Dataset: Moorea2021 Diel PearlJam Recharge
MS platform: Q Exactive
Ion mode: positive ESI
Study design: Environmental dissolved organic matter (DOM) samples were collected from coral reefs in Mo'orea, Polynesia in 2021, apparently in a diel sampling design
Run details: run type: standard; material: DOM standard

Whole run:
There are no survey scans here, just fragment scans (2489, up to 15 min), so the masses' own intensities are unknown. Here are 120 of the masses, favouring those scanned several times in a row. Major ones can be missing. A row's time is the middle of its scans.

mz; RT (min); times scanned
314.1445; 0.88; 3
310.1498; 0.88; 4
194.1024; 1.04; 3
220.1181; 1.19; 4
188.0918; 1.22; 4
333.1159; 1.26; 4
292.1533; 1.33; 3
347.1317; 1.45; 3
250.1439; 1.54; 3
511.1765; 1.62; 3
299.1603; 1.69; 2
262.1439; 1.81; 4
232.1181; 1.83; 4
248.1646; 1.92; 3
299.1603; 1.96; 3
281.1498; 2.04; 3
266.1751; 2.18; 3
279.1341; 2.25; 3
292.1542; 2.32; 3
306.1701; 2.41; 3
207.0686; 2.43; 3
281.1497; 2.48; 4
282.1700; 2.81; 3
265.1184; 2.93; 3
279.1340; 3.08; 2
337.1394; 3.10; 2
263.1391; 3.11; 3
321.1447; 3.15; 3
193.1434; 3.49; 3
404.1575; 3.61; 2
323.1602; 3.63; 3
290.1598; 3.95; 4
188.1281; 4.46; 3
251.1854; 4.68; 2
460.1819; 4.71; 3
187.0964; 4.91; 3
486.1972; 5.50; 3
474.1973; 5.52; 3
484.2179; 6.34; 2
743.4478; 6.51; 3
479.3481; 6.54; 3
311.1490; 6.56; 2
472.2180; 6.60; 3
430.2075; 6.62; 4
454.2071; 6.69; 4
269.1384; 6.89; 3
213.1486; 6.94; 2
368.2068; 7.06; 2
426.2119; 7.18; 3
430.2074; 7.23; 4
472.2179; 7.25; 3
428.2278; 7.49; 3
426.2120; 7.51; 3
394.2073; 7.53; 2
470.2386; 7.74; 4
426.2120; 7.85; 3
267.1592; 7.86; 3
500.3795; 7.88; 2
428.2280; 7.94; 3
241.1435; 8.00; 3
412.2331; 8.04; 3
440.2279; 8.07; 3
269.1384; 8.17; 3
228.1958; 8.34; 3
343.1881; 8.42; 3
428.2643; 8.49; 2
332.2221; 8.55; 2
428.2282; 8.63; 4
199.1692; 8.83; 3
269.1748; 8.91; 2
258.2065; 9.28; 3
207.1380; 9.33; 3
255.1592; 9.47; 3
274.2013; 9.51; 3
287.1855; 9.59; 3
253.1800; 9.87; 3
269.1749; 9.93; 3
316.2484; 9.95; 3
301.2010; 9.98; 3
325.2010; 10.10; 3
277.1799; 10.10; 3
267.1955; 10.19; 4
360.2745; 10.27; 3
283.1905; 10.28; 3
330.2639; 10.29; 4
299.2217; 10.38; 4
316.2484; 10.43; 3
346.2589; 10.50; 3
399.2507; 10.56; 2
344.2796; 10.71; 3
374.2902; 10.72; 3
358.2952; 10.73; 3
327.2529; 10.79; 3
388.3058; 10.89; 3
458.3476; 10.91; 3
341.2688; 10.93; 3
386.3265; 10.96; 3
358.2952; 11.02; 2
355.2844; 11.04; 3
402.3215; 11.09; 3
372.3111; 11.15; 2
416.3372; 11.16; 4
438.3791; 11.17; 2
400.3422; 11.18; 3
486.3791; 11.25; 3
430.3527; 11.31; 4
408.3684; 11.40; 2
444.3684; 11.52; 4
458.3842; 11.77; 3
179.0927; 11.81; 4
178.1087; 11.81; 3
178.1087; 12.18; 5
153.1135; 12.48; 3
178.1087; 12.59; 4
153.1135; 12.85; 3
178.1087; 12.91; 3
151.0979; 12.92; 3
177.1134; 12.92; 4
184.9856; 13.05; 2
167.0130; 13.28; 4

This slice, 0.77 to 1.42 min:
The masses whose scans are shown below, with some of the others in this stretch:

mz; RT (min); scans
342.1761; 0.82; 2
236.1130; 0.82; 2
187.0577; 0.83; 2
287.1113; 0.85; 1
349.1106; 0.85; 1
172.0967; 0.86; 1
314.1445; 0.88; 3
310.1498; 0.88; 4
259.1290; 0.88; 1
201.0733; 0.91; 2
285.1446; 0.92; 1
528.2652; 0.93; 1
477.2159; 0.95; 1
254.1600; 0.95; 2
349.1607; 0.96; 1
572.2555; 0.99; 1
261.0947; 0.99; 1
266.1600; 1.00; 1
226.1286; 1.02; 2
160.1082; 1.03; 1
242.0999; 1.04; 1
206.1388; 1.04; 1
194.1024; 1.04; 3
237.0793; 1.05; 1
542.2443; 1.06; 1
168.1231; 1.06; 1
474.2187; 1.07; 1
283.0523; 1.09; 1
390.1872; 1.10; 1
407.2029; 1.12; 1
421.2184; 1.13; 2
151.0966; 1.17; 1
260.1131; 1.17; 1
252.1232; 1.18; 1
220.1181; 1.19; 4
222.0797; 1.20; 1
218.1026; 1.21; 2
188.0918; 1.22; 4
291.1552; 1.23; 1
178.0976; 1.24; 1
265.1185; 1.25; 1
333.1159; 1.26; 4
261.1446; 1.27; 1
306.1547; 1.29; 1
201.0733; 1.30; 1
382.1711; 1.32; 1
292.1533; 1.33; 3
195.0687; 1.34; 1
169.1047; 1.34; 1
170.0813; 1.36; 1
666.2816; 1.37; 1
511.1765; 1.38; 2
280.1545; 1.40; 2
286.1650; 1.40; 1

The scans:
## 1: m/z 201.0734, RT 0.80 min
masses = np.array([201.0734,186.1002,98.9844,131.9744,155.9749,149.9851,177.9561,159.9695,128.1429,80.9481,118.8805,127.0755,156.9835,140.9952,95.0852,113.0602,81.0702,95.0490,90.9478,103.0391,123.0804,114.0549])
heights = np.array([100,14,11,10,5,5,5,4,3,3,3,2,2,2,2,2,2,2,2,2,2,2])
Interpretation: Ion formula probably C7H14NaO5+. A better scan would help confirm this.

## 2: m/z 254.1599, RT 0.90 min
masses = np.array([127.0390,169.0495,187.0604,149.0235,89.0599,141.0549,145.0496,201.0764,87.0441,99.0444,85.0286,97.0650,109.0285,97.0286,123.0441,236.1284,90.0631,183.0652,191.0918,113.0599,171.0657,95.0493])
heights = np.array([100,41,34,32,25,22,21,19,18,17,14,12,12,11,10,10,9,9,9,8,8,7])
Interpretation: Ion formula probably C10H24NO6+. Another ion of the same compound would help confirm this. Estimated probability 0.61.
Peaks: 85.0286: C4H5O2+; 87.0441: C4H7O2+; 89.0599: C4H9O2+; 95.0493: C6H7O+; 97.0286: C5H5O2+; 97.0650: C6H9O+; 99.0444: C5H7O2+; 109.0285: C6H5O2+; 113.0599: C6H9O2+; 123.0441: C7H7O2+; 127.0390: C6H7O3+; 141.0549: C7H9O3+; 191.0918: C8H15O5+

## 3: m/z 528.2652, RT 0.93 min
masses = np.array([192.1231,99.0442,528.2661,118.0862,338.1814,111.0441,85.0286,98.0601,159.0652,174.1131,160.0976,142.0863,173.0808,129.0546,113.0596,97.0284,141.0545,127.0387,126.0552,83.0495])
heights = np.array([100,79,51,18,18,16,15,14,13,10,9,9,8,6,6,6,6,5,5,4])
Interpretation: Ion formula C22H42NO13+; adduct and structure open. Estimated probability 0.99.
Peaks: 83.0495: C5H7O+; 85.0286: C4H5O2+; 97.0284: C5H5O2+; 98.0601: C5H8NO+; 99.0442: C5H7O2+; 111.0441: C6H7O2+; 113.0596: C6H9O2+; 118.0862: C5H12NO2+; 126.0552: C6H8NO2+; 127.0387: C6H7O3+; 129.0546: C6H9O3+; 141.0545: C7H9O3+; 142.0863: C7H12NO2+; 159.0652: C7H11O4+; 160.0976: C7H14NO3+; 173.0808: C8H13O4+; 174.1131: C8H16NO3+; 192.1231: C8H18NO4+; 338.1814: C14H28NO8+; 528.2661: precursor

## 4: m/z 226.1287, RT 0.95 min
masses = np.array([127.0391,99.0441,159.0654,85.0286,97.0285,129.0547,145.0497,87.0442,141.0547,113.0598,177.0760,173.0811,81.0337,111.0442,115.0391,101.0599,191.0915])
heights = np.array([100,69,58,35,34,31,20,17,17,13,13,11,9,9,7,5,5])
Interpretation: Ion formula C8H20NO6+; adduct and structure open. Estimated probability 1.00. Likely class: Organooxygen compounds.
Peaks: 81.0337: C5H5O+; 85.0286: C4H5O2+; 87.0442: C4H7O2+; 97.0285: C5H5O2+; 99.0441: C5H7O2+; 101.0599: C5H9O2+; 111.0442: C6H7O2+; 113.0598: C6H9O2+; 115.0391: C5H7O3+; 127.0391: C6H7O3+; 129.0547: C6H9O3+; 141.0547: C7H9O3+; 145.0497: C6H9O4+; 159.0654: C7H11O4+; 173.0811: C8H13O4+ loss of 2 H2O + NH3; 177.0760: C7H13O5+; 191.0915: C8H15O5+ loss of H2O + NH3

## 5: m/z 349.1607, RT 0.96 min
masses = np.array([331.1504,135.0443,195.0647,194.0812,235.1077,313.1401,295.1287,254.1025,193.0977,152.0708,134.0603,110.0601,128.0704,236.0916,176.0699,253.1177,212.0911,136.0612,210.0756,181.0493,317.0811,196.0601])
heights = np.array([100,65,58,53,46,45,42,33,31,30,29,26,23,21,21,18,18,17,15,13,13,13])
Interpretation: Likely formula C14H24N2O8 ([M+H]+, ion C14H25N2O8+). Estimated probability 0.89.
Peaks: 110.0601: C6H8NO+; 128.0704: C6H10NO2+; 134.0603: C8H8NO+; 135.0443: C8H7O2+; 136.0612: C4H10NO4+; 152.0708: C8H10NO2+; 176.0699: C10H10NO2+; 181.0493: C9H9O4+; 212.0911: C10H14NO4+; 235.1077: C12H15N2O3+; 236.0916: C12H14NO4+; 253.1177: C12H17N2O4+; 254.1025: C12H16NO5+; 295.1287: C14H19N2O5+ loss of 3 H2O; 313.1401: C14H21N2O6+ loss of 2 H2O; 331.1504: C14H23N2O7+ loss of H2O

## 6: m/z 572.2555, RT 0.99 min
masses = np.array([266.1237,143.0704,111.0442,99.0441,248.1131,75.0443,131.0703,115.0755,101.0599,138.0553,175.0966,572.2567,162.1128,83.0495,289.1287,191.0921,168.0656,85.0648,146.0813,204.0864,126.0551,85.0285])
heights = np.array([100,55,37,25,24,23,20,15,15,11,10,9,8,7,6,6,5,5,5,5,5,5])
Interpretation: Ion formula probably C23H42NO15+. Estimated probability 0.67.
Peaks: 75.0443: C3H7O2+; 83.0495: C5H7O+; 85.0285: C4H5O2+; 85.0648: C5H9O+; 99.0441: C5H7O2+; 101.0599: C5H9O2+; 111.0442: C6H7O2+; 115.0755: C6H11O2+; 126.0551: C6H8NO2+; 131.0703: C6H11O3+; 138.0553: C7H8NO2+; 143.0704: C7H11O3+; 146.0813: C6H12NO3+; 162.1128: C7H16NO3+; 168.0656: C8H10NO3+; 175.0966: C8H15O4+; 191.0921: C8H15O5+; 204.0864: C8H14NO5+; 248.1131: C10H18NO6+; 266.1237: C10H20NO7+; 289.1287: C13H21O7+; 572.2567: precursor

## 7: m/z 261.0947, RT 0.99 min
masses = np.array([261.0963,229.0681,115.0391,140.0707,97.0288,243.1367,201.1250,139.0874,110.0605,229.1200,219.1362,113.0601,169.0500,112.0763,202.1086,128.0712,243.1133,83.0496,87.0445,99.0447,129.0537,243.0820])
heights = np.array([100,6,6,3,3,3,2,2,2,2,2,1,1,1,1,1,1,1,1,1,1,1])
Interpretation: Precursor loses CH4O to 229.0681. Small ions: 140.0707 C7H10NO2+, 110.0605 C6H8NO+, 97.0288 C5H5O2+, 87.0445 C4H7O2+, 83.0496 C5H7O+.

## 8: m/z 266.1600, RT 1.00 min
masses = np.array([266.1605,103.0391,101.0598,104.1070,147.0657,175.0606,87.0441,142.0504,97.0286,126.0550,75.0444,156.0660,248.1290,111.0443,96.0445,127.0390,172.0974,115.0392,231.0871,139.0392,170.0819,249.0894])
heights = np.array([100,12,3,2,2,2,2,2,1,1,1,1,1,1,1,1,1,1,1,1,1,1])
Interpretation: Ion formula probably C11H24NO6+. Estimated probability 0.82.
Peaks: 75.0444: C3H7O2+; 87.0441: C4H7O2+; 96.0445: C5H6NO+; 97.0286: C5H5O2+; 101.0598: C5H9O2+; 103.0391: C4H7O3+; 104.1070: C5H14NO+; 111.0443: C6H7O2+; 115.0392: C5H7O3+; 126.0550: C6H8NO2+; 127.0390: C6H7O3+; 139.0392: C7H7O3+; 142.0504: C6H8NO3+; 147.0657: C6H11O4+; 170.0819: C8H12NO3+; 172.0974: C8H14NO3+; 266.1605: precursor

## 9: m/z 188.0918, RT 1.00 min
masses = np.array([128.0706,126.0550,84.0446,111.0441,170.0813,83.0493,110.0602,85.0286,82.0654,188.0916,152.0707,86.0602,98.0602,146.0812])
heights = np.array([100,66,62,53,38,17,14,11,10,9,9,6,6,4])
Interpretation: Ion formula C8H14NO4+; adduct and structure open. May be an in-source fragment. Estimated probability 1.00.
Peaks: 82.0654: C5H8N+; 83.0493: C5H7O+; 84.0446: C4H6NO+; 85.0286: C4H5O2+; 86.0602: C4H8NO+; 98.0602: C5H8NO+ loss of C3H6O3; 110.0602: C6H8NO+ loss of C2H6O3; 111.0441: C6H7O2+ loss of C2H7NO2; 126.0550: C6H8NO2+ loss of C2H6O2; 128.0706: C6H10NO2+ loss of C2H4O2; 146.0812: C6H12NO3+ loss of C2H2O; 152.0707: C8H10NO2+ loss of 2 H2O; 170.0813: C8H12NO3+ loss of H2O; 188.0916: precursor

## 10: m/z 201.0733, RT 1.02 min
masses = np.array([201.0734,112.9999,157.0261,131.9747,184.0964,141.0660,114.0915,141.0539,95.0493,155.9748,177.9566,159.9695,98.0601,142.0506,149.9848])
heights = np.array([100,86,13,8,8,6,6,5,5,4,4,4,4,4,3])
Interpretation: Ion formula probably C7H14NaO5+. A better scan would help confirm this. Estimated probability 0.72.
Peaks: 95.0493: C6H7O+; 141.0539: C7H9O3+; 201.0734: precursor

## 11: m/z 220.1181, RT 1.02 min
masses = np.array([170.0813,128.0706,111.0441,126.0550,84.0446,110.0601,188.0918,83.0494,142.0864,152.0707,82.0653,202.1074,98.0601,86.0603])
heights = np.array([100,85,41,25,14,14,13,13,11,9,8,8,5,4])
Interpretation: Likely formula C9H17NO5 ([M+H]+, ion C9H18NO5+). Estimated probability 0.99.
Peaks: 82.0653: C5H8N+; 83.0494: C5H7O+; 84.0446: C4H6NO+; 86.0603: C4H8NO+; 98.0601: C5H8NO+; 110.0601: C6H8NO+; 111.0441: C6H7O2+; 126.0550: C6H8NO2+; 128.0706: C6H10NO2+ loss of C3H8O3; 142.0864: C7H12NO2+ loss of C2H6O3; 152.0707: C8H10NO2+; 170.0813: C8H12NO3+; 188.0918: C8H14NO4+ loss of CH4O; 202.1074: C9H16NO4+ loss of H2O

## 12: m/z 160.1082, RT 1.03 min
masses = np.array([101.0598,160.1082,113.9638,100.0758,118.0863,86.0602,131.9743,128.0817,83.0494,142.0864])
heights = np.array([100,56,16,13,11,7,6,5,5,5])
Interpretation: Likely formula C6H13N3O2 ([M+H]+, ion C6H14N3O2+). Estimated probability 1.00.
Peaks: 83.0494: C5H7O+ loss of CH7N3O; 86.0602: C4H8NO+ loss of C2H6N2O; 100.0758: C5H10NO+ loss of CH4N2O; 101.0598: C5H9O2+ loss of CH5N3; 118.0863: C5H12NO2+ loss of CH2N2; 128.0817: C5H10N3O+ loss of CH4O; 160.1082: precursor
Candidates for C6H13N3O2 [M+H]+, with the chance of each: 0.38 Guanidinobutyric acid methyl ester, COC(=O)CCCNC(=N)N; 0.07 delta-guanidinovaleric acid, N=C(N)NCCCCC(=O)O; 0.55 not listed

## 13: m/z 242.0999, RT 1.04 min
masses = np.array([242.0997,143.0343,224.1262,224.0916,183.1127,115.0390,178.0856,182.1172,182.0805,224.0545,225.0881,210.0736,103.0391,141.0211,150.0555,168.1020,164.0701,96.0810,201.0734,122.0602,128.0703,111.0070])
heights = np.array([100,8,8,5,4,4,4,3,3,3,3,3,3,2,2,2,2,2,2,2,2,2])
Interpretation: Likely formula C9H17NO5 ([M+Na]+, ion C9H17NNaO5+). Another ion of the same compound would help confirm this. Estimated probability 0.93.
Peaks: 96.0810: C6H10N+; 103.0391: C4H7O3+; 111.0070: C5H3O3+; 115.0390: C5H7O3+; 122.0602: C7H8NO+; 128.0703: C6H10NO2+; 143.0343: C6H7O4+; 150.0555: C8H8NO2+; 164.0701: C9H10NO2+; 168.1020: C9H14NO2+; 182.0805: C9H12NO3+; 201.0734: C7H14NaO5+ loss of C2H3N; 210.0736: C8H13NNaO4+ loss of CH4O; 242.0997: precursor

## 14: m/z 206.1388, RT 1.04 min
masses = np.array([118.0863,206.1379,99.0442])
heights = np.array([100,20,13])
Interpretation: Ion formula C9H20NO4+; adduct and structure open. Estimated probability 0.99.
Peaks: 99.0442: C5H7O2+; 118.0863: C5H12NO2+ loss of C4H8O2; 206.1379: precursor

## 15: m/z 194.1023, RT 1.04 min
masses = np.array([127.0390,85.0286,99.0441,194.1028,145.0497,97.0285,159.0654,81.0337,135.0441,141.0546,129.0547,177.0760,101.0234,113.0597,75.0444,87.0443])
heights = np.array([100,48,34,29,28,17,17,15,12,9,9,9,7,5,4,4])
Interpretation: Likely formula C7H12O5 ([M+NH4]+, ion C7H16NO5+). Estimated probability 0.98.
Peaks: 75.0444: C3H7O2+; 81.0337: C5H5O+; 85.0286: C4H5O2+; 87.0443: C4H7O2+; 97.0285: C5H5O2+; 99.0441: C5H7O2+; 101.0234: C4H5O3+; 113.0597: C6H9O2+; 127.0390: C6H7O3+; 129.0547: C6H9O3+; 141.0546: C7H9O3+ loss of 2 H2O + NH3; 145.0497: C6H9O4+; 159.0654: C7H11O4+ loss of H2O + NH3; 177.0760: C7H13O5+ loss of NH3; 194.1028: precursor

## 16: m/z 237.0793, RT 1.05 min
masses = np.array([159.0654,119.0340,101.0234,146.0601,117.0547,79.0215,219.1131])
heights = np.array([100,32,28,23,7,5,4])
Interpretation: Tentative formulas, best first: C9H17O5S+, score 0.82. Top candidate: [M+H]+ of C9H16O5S. Under C9H17O5S+: peaks explained: 159.0654 C7H11O4+, 119.0340 C4H7O4+, 117.0547 C5H9O3+, 101.0234 C4H5O3+, 79.0215 C2H7OS+.

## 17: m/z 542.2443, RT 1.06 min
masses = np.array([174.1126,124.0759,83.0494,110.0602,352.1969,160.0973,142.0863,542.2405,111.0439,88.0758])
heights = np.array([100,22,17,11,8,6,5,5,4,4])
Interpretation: Ion formula C22H40NO14+; adduct and structure open. Estimated probability 0.97.
Peaks: 83.0494: C5H7O+; 88.0758: C4H10NO+; 110.0602: C6H8NO+; 111.0439: C6H7O2+; 124.0759: C7H10NO+; 142.0863: C7H12NO2+; 160.0973: C7H14NO3+; 174.1126: C8H16NO3+; 352.1969: C15H30NO8+; 542.2405: precursor

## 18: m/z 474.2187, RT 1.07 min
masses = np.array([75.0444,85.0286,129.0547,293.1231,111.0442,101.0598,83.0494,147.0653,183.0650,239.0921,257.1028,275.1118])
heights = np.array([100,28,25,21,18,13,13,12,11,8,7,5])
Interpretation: Likely formula C18H32O13 ([M+NH4]+, ion C18H36NO13+). Estimated probability 1.00.
Peaks: 75.0444: C3H7O2+; 83.0494: C5H7O+; 85.0286: C4H5O2+; 101.0598: C5H9O2+; 111.0442: C6H7O2+; 129.0547: C6H9O3+; 147.0653: C6H11O4+; 183.0650: C9H11O4+; 239.0921: C12H15O5+; 257.1028: C12H17O6+; 293.1231: C12H21O8+

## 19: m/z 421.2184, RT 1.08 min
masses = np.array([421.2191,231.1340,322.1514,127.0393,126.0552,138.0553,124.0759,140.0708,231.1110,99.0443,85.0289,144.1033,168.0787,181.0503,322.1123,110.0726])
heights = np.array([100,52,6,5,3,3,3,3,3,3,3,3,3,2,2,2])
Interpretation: Small ions: 140.0708 C7H10NO2+, 138.0553 C7H8NO2+, 127.0393 C6H7O3+, 126.0552 C6H8NO2+, 124.0759 C7H10NO+, 99.0443 C5H7O2+.

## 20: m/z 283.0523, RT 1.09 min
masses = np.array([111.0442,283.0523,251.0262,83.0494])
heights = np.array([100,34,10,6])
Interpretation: Precursor loses CH4O to 251.0262. Tentative formulas, best first: C17H12ClO2+, score 0.82. Under C17H12ClO2+: fragment formulas: 251.0262 C16H8ClO+, 111.0442 C6H7O2+, 83.0494 C5H7O+.

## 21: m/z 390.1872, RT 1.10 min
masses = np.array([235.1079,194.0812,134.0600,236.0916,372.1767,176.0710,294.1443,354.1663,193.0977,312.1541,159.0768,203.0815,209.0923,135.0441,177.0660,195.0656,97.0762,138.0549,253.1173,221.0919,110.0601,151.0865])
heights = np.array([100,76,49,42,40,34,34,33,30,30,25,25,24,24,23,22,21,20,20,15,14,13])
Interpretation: Precursor loses H2O to 372.1767, 2 H2O to 354.1663. Tentative formulas, best first: C16H28N3O8+, score 0.89. Top candidate: [M+H]+ of C16H27N3O8. Under C16H28N3O8+: fragments: 372.1767 C16H26N3O7+, 354.1663 C16H24N3O6+, 294.1443 C14H20N3O4+, 209.0923 C10H13N2O3+, 203.0815 C11H11N2O2+, 195.0656 C10H11O4+, 194.0812 C10H12NO3+, 193.0977 C10H13N2O2+, 177.0660 C9H9N2O2+, 176.0710 C10H10NO2+, 159.0768 C6H11N2O3+, 151.0865 C8H11N2O+, 138.0549 C7H8NO2+, 135.0441 C8H7O2+, 134.0600 C8H8NO+, 110.0601 C6H8NO+, 97.0762 C5H9N2+.

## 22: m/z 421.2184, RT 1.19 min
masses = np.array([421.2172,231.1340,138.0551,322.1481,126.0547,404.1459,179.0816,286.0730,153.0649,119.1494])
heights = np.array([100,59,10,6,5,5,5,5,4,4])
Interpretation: Small ions: 138.0551 C7H8NO2+, 126.0547 C6H8NO2+. Tentative formulas, best first: C18H33N2O9+, score 0.26.

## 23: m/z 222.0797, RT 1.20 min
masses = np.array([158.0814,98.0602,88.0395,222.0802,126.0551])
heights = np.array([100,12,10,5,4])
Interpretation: Likely formula C8H15NO4S ([M+H]+, ion C8H16NO4S+). Estimated probability 0.98.
Peaks: 88.0395: C3H6NO2+; 98.0602: C5H8NO+; 126.0551: C6H8NO2+; 158.0814: C7H12NO3+ loss of CH4OS; 222.0802: precursor

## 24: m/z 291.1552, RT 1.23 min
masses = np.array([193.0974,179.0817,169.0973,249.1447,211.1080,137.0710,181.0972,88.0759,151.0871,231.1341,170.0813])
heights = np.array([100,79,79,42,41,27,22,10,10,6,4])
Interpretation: Likely formula C12H22N2O6 ([M+H]+, ion C12H23N2O6+). Estimated probability 0.96.
Peaks: 88.0759: C4H10NO+; 137.0710: C7H9N2O+; 151.0871: C8H11N2O+; 169.0973: C8H13N2O2+; 170.0813: C8H12NO3+; 179.0817: C9H11N2O2+; 181.0972: C9H13N2O2+; 193.0974: C10H13N2O2+; 211.1080: C10H15N2O3+; 231.1341: C10H19N2O4+ loss of C2H4O2; 249.1447: C10H21N2O5+ loss of C2H2O

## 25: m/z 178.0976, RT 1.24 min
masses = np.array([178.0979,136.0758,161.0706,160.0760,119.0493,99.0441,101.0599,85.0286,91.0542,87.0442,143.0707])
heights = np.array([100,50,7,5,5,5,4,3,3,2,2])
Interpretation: Ion formula C9H12N3O+; adduct and structure open. Estimated probability 0.99.
Peaks: 91.0542: C7H7+ loss of C2H5N3O; 119.0493: C8H7O+ loss of CH5N3; 136.0758: C8H10NO+ loss of CH2N2; 161.0706: C9H9N2O+ loss of NH3; 178.0979: precursor

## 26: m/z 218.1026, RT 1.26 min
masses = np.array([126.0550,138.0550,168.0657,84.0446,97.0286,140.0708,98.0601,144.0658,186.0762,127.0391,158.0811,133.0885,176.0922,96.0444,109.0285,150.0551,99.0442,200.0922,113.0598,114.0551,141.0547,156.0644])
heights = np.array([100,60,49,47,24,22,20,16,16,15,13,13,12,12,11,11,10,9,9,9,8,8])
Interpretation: Ion formula C9H16NO5+; adduct and structure open. Estimated probability 1.00.
Peaks: 84.0446: C4H6NO+; 96.0444: C5H6NO+; 97.0286: C5H5O2+; 98.0601: C5H8NO+; 99.0442: C5H7O2+; 109.0285: C6H5O2+; 113.0598: C6H9O2+; 114.0551: C5H8NO2+; 126.0550: C6H8NO2+ loss of C3H8O3; 127.0391: C6H7O3+ loss of C3H9NO2; 138.0550: C7H8NO2+; 140.0708: C7H10NO2+ loss of C2H6O3; 141.0547: C7H9O3+ loss of C2H7NO2; 144.0658: C6H10NO3+ loss of C3H6O2; 150.0551: C8H8NO2+; 158.0811: C7H12NO3+ loss of C2H4O2; 168.0657: C8H10NO3+; 176.0922: C7H14NO4+ loss of C2H2O; 186.0762: C8H12NO4+ loss of CH4O; 200.0922: C9H14NO4+ loss of H2O

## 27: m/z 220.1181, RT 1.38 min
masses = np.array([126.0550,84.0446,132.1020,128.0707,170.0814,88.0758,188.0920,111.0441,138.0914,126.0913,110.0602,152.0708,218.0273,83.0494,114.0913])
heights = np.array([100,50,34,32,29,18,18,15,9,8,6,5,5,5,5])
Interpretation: Likely formula C9H17NO5 ([M+H]+, ion C9H18NO5+). Estimated probability 0.94.
Peaks: 83.0494: C5H7O+; 84.0446: C4H6NO+; 88.0758: C4H10NO+; 110.0602: C6H8NO+; 111.0441: C6H7O2+; 114.0913: C6H12NO+; 126.0550: C6H8NO2+; 126.0913: C7H12NO+ loss of C2H6O4; 128.0707: C6H10NO2+ loss of C3H8O3; 132.1020: C6H14NO2+ loss of C3H4O3; 138.0914: C8H12NO+; 152.0708: C8H10NO2+; 170.0814: C8H12NO3+; 188.0920: C8H14NO4+ loss of CH4O

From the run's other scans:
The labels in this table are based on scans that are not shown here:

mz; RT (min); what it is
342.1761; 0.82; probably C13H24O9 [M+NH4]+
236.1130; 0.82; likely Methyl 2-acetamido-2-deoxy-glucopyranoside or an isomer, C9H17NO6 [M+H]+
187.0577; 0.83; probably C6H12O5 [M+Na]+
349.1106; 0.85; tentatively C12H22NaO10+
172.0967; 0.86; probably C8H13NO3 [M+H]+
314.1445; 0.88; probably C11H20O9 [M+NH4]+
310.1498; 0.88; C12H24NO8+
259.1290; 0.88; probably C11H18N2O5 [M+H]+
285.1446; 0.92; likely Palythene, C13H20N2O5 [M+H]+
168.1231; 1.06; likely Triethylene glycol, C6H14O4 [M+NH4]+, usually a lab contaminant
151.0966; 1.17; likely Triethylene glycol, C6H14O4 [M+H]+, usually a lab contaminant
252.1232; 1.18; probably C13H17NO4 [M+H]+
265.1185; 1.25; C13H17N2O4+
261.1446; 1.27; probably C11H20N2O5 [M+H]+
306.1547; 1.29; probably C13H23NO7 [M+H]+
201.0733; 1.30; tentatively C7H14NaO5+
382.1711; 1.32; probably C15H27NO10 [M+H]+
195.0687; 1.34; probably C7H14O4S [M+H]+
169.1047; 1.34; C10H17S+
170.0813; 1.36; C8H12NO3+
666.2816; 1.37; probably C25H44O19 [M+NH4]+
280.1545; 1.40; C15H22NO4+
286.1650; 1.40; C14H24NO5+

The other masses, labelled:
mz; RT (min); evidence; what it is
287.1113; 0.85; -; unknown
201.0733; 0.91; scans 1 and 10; tentatively C7H14NaO5+
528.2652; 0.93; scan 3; C22H42NO13+
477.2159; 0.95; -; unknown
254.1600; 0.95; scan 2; tentatively C10H24NO6+
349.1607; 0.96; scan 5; probably C14H24N2O8 [M+H]+
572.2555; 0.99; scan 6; tentatively C23H42NO15+
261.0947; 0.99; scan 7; unknown
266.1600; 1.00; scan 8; tentatively C11H24NO6+
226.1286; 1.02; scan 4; C8H20NO6+
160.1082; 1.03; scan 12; probably C6H13N3O2 [M+H]+
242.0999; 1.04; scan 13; probably C9H17NO5 [M+Na]+
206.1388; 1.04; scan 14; C9H20NO4+
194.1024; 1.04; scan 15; probably C7H12O5 [M+NH4]+
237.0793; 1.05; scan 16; unknown
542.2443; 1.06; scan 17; C22H40NO14+
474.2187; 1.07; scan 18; probably C18H32O13 [M+NH4]+
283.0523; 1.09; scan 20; unknown
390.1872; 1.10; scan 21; unknown
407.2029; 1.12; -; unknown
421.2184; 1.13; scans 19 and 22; unknown
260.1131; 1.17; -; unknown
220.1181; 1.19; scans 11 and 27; probably C9H17NO5 [M+H]+
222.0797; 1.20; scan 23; probably C8H15NO4S [M+H]+
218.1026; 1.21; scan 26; C9H16NO5+
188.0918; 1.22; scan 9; C8H14NO4+
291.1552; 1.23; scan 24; probably C12H22N2O6 [M+H]+
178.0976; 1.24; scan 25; C9H12N3O+
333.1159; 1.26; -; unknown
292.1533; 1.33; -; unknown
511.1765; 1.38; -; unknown